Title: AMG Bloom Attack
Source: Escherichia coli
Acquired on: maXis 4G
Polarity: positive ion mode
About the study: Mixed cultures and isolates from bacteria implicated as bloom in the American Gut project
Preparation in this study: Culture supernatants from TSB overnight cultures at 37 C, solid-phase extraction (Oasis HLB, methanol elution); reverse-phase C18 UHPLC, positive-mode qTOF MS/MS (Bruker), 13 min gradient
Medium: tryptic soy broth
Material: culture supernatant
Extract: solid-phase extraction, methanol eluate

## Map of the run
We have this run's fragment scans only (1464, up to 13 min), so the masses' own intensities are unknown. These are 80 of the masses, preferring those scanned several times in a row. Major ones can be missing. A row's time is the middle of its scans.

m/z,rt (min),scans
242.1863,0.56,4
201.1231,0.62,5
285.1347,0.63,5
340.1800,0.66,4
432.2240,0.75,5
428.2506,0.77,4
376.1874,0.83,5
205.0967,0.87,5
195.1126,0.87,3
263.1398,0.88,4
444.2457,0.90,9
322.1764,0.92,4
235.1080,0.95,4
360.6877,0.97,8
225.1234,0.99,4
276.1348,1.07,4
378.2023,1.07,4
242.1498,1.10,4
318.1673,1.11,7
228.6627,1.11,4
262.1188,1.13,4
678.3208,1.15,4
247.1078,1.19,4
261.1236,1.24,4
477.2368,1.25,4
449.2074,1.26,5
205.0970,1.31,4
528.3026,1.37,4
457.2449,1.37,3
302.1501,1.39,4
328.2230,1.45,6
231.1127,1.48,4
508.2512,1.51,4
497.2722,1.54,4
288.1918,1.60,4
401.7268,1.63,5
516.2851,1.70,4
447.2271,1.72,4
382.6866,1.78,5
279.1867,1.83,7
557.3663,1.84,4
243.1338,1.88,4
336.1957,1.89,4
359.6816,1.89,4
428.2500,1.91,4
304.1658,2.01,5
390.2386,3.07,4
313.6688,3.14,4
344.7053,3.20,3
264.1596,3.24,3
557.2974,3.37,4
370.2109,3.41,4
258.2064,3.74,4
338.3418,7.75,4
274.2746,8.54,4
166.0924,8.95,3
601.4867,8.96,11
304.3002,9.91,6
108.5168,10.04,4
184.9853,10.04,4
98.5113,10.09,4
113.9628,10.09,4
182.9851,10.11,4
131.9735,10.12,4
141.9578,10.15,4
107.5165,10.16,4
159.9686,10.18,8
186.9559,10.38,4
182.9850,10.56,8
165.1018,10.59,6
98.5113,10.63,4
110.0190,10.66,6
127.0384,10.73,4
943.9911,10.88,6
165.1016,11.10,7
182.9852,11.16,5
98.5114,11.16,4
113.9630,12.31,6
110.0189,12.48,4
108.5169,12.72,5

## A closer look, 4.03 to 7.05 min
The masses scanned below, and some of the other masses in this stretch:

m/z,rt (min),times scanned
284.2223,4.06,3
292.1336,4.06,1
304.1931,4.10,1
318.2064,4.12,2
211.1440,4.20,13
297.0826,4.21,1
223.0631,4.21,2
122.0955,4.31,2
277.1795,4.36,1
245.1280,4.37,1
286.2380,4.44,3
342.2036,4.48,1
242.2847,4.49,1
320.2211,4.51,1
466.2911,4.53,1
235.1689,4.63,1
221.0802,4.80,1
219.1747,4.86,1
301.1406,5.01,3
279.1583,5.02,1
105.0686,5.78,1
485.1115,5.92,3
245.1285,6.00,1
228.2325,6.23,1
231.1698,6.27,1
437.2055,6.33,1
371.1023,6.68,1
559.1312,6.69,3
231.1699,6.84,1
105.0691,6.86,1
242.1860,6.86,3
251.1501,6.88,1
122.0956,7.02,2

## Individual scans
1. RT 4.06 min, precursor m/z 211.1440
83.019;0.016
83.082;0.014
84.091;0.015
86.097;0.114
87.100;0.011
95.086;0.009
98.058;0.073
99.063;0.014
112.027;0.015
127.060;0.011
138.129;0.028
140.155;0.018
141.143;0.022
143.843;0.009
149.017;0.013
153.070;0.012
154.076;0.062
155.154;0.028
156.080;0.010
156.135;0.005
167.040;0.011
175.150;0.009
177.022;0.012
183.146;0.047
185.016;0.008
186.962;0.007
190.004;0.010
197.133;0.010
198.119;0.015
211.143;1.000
[M+H]+ of C11H18N2O2; a weak lead is Cyclo(proline-leucine), CC(C)CC1NC(=O)C2CCCN2C1=O or something close to it.

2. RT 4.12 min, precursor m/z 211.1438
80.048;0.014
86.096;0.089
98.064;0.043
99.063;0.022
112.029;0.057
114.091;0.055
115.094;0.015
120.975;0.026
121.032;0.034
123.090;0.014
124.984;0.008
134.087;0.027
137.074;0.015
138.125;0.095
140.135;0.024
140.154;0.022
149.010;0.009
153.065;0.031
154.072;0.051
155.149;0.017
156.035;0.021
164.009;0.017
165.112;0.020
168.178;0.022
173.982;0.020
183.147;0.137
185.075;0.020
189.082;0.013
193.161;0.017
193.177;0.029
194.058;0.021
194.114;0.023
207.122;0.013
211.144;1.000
[M+H]+ of C11H18N2O2; a weak lead is Cyclo(proline-leucine), CC(C)CC1NC(=O)C2CCCN2C1=O or something close to it. Likely class: Carboxylic acids and derivatives.
Peaks:
- 80.048 = C5H6N+ (C6H13NO2 lost)
- 86.096 = C5H12N+ (C6H7NO2 lost)
- 114.091 = C6H12NO+ (C5H7NO lost)
- 123.090 = C7H11N2+ (C4H8O2 lost)
- 138.125 = C9H16N+ (C2H3NO2 lost)
- 153.065 = C7H9N2O2+ (C4H10 lost)
- 183.147 = C10H19N2O+ (CO lost)
- 211.144 = precursor

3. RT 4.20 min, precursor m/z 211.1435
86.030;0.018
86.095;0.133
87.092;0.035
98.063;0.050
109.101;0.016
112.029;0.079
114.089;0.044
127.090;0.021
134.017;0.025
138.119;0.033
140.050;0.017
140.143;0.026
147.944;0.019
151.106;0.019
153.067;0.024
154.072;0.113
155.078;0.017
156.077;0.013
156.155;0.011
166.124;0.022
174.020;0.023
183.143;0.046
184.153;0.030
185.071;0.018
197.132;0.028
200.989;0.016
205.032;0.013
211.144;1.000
[M+H]+ of C11H18N2O2; a weak lead is Cyclo(proline-leucine), CC(C)CC1NC(=O)C2CCCN2C1=O or something close to it.

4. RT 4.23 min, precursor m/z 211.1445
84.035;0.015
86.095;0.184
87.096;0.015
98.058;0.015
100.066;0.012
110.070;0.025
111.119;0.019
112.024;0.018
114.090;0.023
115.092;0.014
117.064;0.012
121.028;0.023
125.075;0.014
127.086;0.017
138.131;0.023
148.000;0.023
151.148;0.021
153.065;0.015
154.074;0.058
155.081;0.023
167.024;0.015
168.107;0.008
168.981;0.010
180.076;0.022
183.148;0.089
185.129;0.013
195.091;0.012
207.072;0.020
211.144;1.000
Ion C11H19N2O2+, likely [M+H]+ of C11H18N2O2; structure open. Likely class: Carboxylic acids and derivatives.
Peaks:
- 86.095 = C5H12N+ (C6H7NO2 lost)
- 98.058 = C5H8NO+ (C6H11NO lost)
- 114.090 = C6H12NO+ (C5H7NO lost)
- 117.064 = C4H9N2O2+ (C7H10 lost)
- 127.086 = C6H11N2O+ (C5H8O lost)
- 153.065 = C7H9N2O2+ (C4H10 lost)
- 155.081 = C7H11N2O2+ (C4H8 lost)
- 183.148 = C10H19N2O+ (CO lost)
- 185.129 = C9H17N2O2+ (C2H2 lost)
- 211.144 = precursor
Possible structures for C11H18N2O2 [M+H]+ (probability):
- Cyclo(proline-leucine), CC(C)CC1NC(=O)C2CCCN2C1=O: 0.34
- CCCCC1NC(=O)C2CCCN2C1=O: 0.07
- none of these: 0.59

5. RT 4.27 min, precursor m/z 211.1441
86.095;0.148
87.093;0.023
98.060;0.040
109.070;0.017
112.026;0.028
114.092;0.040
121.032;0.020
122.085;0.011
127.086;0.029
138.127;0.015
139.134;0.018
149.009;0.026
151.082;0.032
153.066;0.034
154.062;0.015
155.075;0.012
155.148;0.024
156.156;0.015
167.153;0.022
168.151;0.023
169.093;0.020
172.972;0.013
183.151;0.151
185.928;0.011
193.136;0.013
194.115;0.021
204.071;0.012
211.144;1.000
Composition C11H19N2O2+; not identified further.
Peaks:
- 86.095 = C5H12N+ (C6H7NO2 lost)
- 98.060 = C5H8NO+ (C6H11NO lost)
- 114.092 = C6H12NO+ (C5H7NO lost)
- 127.086 = C6H11N2O+ (C5H8O lost)
- 138.127 = C9H16N+ (C2H3NO2 lost)
- 153.066 = C7H9N2O2+ (C4H10 lost)
- 167.153 = C10H19N2+ (CO2 lost)
- 194.115 = C11H16NO2+ (NH3 lost)
- 211.144 = precursor
Possible structures for C11H18N2O2 [M+H]+ (probability):
- Cyclo(proline-leucine), CC(C)CC1NC(=O)C2CCCN2C1=O: 0.22
- CCCCC1NC(=O)C2CCCN2C1=O: 0.10
- none of these: 0.68

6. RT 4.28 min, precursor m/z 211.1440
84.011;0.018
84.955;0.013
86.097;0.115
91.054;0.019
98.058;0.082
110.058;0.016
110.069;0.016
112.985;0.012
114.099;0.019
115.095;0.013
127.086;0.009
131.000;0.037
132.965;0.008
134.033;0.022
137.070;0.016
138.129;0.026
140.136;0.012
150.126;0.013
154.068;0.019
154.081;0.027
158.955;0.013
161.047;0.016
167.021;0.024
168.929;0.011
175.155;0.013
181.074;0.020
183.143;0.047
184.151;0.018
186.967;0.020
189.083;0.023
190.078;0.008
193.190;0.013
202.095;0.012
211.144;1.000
Ion formula probably C11H19N2O2+.

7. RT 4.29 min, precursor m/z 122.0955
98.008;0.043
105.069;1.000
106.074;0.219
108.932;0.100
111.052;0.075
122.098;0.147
Composition C8H12N+; not identified further. This scan alone may not settle the call.
Peaks:
- 105.069 = C8H9+ (NH3 lost)

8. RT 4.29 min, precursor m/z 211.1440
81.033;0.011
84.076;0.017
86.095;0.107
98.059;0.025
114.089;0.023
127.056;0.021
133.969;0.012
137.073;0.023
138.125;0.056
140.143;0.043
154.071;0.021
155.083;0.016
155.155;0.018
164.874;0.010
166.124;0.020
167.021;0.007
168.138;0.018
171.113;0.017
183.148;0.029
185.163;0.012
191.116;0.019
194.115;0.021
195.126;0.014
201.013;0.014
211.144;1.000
[M+H]+ of C11H18N2O2; a weak lead is Cyclo(proline-leucine), CC(C)CC1NC(=O)C2CCCN2C1=O or something close to it.
Peaks:
- 81.033 = C5H5O+ (C6H14N2O lost)
- 86.095 = C5H12N+ (C6H7NO2 lost)
- 98.059 = C5H8NO+ (C6H11NO lost)
- 140.143 = C9H18N+ (C2HNO2 lost)
- 155.155 = C9H19N2+ (C2O2 lost)
- 168.138 = C10H18NO+ (HNCO lost)
- 171.113 = C8H15N2O2+ (C3H4 lost)
- 183.148 = C10H19N2O+ (CO lost)
- 194.115 = C11H16NO2+ (NH3 lost)
- 211.144 = precursor
Possible structures for C11H18N2O2 [M+H]+ (probability):
- Cyclo(proline-leucine), CC(C)CC1NC(=O)C2CCCN2C1=O: 0.43
- CCCCC1NC(=O)C2CCCN2C1=O: 0.07
- none of these: 0.50

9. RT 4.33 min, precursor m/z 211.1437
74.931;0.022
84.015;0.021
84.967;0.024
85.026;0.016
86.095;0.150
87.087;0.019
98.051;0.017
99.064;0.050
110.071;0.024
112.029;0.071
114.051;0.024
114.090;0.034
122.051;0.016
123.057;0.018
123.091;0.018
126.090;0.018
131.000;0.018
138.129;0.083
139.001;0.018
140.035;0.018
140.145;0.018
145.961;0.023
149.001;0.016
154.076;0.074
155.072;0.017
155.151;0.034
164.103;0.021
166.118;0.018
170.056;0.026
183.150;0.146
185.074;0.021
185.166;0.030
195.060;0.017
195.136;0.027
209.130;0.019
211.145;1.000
Ion formula probably C11H19N2O2+.

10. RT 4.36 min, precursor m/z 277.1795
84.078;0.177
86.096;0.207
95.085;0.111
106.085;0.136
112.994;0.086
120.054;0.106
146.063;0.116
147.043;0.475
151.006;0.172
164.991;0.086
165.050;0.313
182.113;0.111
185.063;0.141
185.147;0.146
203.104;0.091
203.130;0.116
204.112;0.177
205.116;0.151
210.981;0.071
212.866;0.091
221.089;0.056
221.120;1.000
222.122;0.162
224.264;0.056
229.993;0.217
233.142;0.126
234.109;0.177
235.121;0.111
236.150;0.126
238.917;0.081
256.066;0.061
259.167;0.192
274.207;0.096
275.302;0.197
Losses from the precursor: H2O to 259.167. Small ions: 86.096 C5H12N+. Commonly read as 86.096 (leucine or isoleucine immonium), though other structures fit.

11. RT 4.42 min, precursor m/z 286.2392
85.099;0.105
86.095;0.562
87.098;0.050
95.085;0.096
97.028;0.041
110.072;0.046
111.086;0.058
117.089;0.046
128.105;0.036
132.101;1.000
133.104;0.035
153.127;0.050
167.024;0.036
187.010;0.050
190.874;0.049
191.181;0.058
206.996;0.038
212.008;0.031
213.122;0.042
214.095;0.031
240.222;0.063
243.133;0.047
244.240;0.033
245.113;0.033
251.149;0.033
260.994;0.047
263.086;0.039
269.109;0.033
[M+H]+ of C16H31NO3; a weak lead is 2-(decanoylamino)hexanoic acid, CCCCCCCCCC(=O)NC(CCCC)C(=O)O or something close to it.
Peaks:
- 85.099 = C6H13+
- 86.095 = C5H12N+
- 95.085 = C7H11+ (C9H21NO3 lost)
- 97.028 = C5H5O2+
- 117.089 = C6H13O2+ (C10H19NO lost)
- 132.101 = C6H14NO2+ (C10H18O lost)
- 153.127 = C10H17O+ (C6H15NO2 lost)

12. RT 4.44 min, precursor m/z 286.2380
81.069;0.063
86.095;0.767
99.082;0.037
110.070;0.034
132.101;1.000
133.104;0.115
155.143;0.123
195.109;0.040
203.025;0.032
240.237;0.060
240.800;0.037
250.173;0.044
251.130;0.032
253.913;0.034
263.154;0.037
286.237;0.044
Ion C16H32NO3+, likely [M+H]+ of C16H31NO3; structure open. This scan alone may not settle the call.
Peaks:
- 81.069 = C6H9+
- 86.095 = C5H12N+
- 132.101 = C6H14NO2+ (C10H18O lost)
- 155.143 = C10H19O+ (C6H13NO2 lost)
- 286.237 = precursor
Possible structures for C16H31NO3 [M+H]+ (probability):
- Leu-C10:0, CCCCCCCCCC(=O)NC(CC(C)C)C(=O)O: 0.17
- 2-(decanoylamino)-3-methylpentanoic acid, CCCCCCCCCC(=O)NC(C(=O)O)C(C)CC (in silico): 0.03
- none of these: 0.80

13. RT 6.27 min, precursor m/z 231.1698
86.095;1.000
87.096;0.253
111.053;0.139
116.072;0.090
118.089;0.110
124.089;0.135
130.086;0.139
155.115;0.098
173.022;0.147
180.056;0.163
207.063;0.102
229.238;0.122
Ion C11H23N2O3+, likely [M+H]+ of C11H22N2O3; structure open.
Peaks:
- 86.095 = C5H12N+ (C6H11NO3 lost)
- 111.053 = C5H7N2O+
- 130.086 = C6H12NO2+ (C5H11NO lost)

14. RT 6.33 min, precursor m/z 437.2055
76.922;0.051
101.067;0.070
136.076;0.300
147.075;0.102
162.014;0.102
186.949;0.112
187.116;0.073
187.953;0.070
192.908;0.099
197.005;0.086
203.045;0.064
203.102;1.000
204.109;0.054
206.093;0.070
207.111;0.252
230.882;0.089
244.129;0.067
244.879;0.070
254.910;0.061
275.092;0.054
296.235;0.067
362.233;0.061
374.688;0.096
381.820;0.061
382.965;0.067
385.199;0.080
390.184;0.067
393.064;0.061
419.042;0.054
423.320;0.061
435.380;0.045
Ion formula probably C20H29N4O7+. This scan alone may not settle the call.
Peaks:
- 136.076 = C8H10NO+
- 147.075 = C5H11N2O3+
- 162.014 = C3H4N3O5+
- 187.116 = C7H15N4O2+
- 203.045 = C10H7N2O3+
- 203.102 = C8H15N2O4+
- 207.111 = C11H15N2O2+
- 244.129 = C10H18N3O4+ (C10H11NO3 lost)
Possible structures for C20H28N4O7 [M+H]+ (probability):
- CC(N)C(=O)NC(Cc1ccc(O)cc1)C(=O)N1CCCC1C(=O)NC(CO)C(=O)O (in silico): 0.11
- none of these: 0.89

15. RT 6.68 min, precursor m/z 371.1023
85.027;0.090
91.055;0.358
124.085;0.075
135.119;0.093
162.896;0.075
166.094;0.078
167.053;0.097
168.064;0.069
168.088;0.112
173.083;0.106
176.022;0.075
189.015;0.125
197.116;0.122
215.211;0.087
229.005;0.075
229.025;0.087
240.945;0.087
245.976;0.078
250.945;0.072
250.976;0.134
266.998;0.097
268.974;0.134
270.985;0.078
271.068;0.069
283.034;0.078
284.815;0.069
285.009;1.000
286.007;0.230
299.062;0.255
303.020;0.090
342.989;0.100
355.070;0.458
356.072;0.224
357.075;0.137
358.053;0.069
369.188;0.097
Likely siloxane background ion. This scan alone may not settle the call.

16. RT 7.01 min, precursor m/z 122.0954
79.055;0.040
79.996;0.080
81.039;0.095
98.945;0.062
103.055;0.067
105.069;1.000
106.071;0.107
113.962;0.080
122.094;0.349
Composition C8H12N+; not identified further. This scan alone may not settle the call.
Peaks:
- 105.069 = C8H9+ (NH3 lost)

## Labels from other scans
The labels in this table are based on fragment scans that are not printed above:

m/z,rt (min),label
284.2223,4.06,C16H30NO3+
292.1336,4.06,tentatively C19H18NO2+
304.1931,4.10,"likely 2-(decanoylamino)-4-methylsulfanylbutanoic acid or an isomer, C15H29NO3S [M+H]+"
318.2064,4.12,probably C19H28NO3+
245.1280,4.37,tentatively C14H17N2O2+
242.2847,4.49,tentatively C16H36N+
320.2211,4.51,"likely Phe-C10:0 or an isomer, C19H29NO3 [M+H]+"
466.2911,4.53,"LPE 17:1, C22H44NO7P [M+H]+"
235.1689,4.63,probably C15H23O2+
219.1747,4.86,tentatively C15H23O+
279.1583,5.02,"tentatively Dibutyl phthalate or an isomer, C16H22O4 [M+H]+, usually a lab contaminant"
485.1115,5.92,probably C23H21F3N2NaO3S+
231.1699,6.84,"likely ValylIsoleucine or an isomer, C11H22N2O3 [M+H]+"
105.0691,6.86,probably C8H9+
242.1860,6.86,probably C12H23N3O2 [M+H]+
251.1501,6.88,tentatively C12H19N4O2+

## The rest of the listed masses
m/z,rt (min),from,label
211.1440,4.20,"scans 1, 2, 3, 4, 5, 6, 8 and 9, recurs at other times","tentatively Cyclo(proline-leucine) or an isomer, C11H18N2O2 [M+H]+ (perhaps background, or a peak's tail)"
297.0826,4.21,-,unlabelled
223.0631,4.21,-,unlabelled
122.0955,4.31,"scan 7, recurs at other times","probably C8H12N+ (perhaps background, or a peak's tail)"
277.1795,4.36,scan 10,unlabelled
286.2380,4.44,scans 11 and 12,"tentatively 2-(decanoylamino)hexanoic acid or an isomer, C16H31NO3 [M+H]+"
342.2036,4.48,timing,probably [M+Na]+ of the molecule that gives 320.2211 (likely Phe-C10:0 or an isomer)
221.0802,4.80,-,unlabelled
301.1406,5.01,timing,"probably [M+Na]+ of the molecule that gives 279.1583 (tentatively Dibutyl phthalate or an isomer), usually a lab contaminant"
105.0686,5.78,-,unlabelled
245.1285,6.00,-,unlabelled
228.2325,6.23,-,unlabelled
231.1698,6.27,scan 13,probably C11H22N2O3 [M+H]+
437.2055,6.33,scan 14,tentatively C20H29N4O7+
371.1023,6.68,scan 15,probably a siloxane background ion
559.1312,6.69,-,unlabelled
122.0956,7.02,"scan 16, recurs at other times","probably C8H12N+ (perhaps background, or a peak's tail)"

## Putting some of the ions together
- At 4.51 min, 2 masses probably come from one molecule, likely Phe-C10:0 or an isomer (C19H29NO3): 320.2211 [M+H]+ and 342.2036 [M+Na]+.
- At 5.02 min, 2 masses probably come from one molecule, tentatively Dibutyl phthalate or an isomer (C16H22O4), usually a lab contaminant: 279.1583 [M+H]+ and 301.1406 [M+Na]+.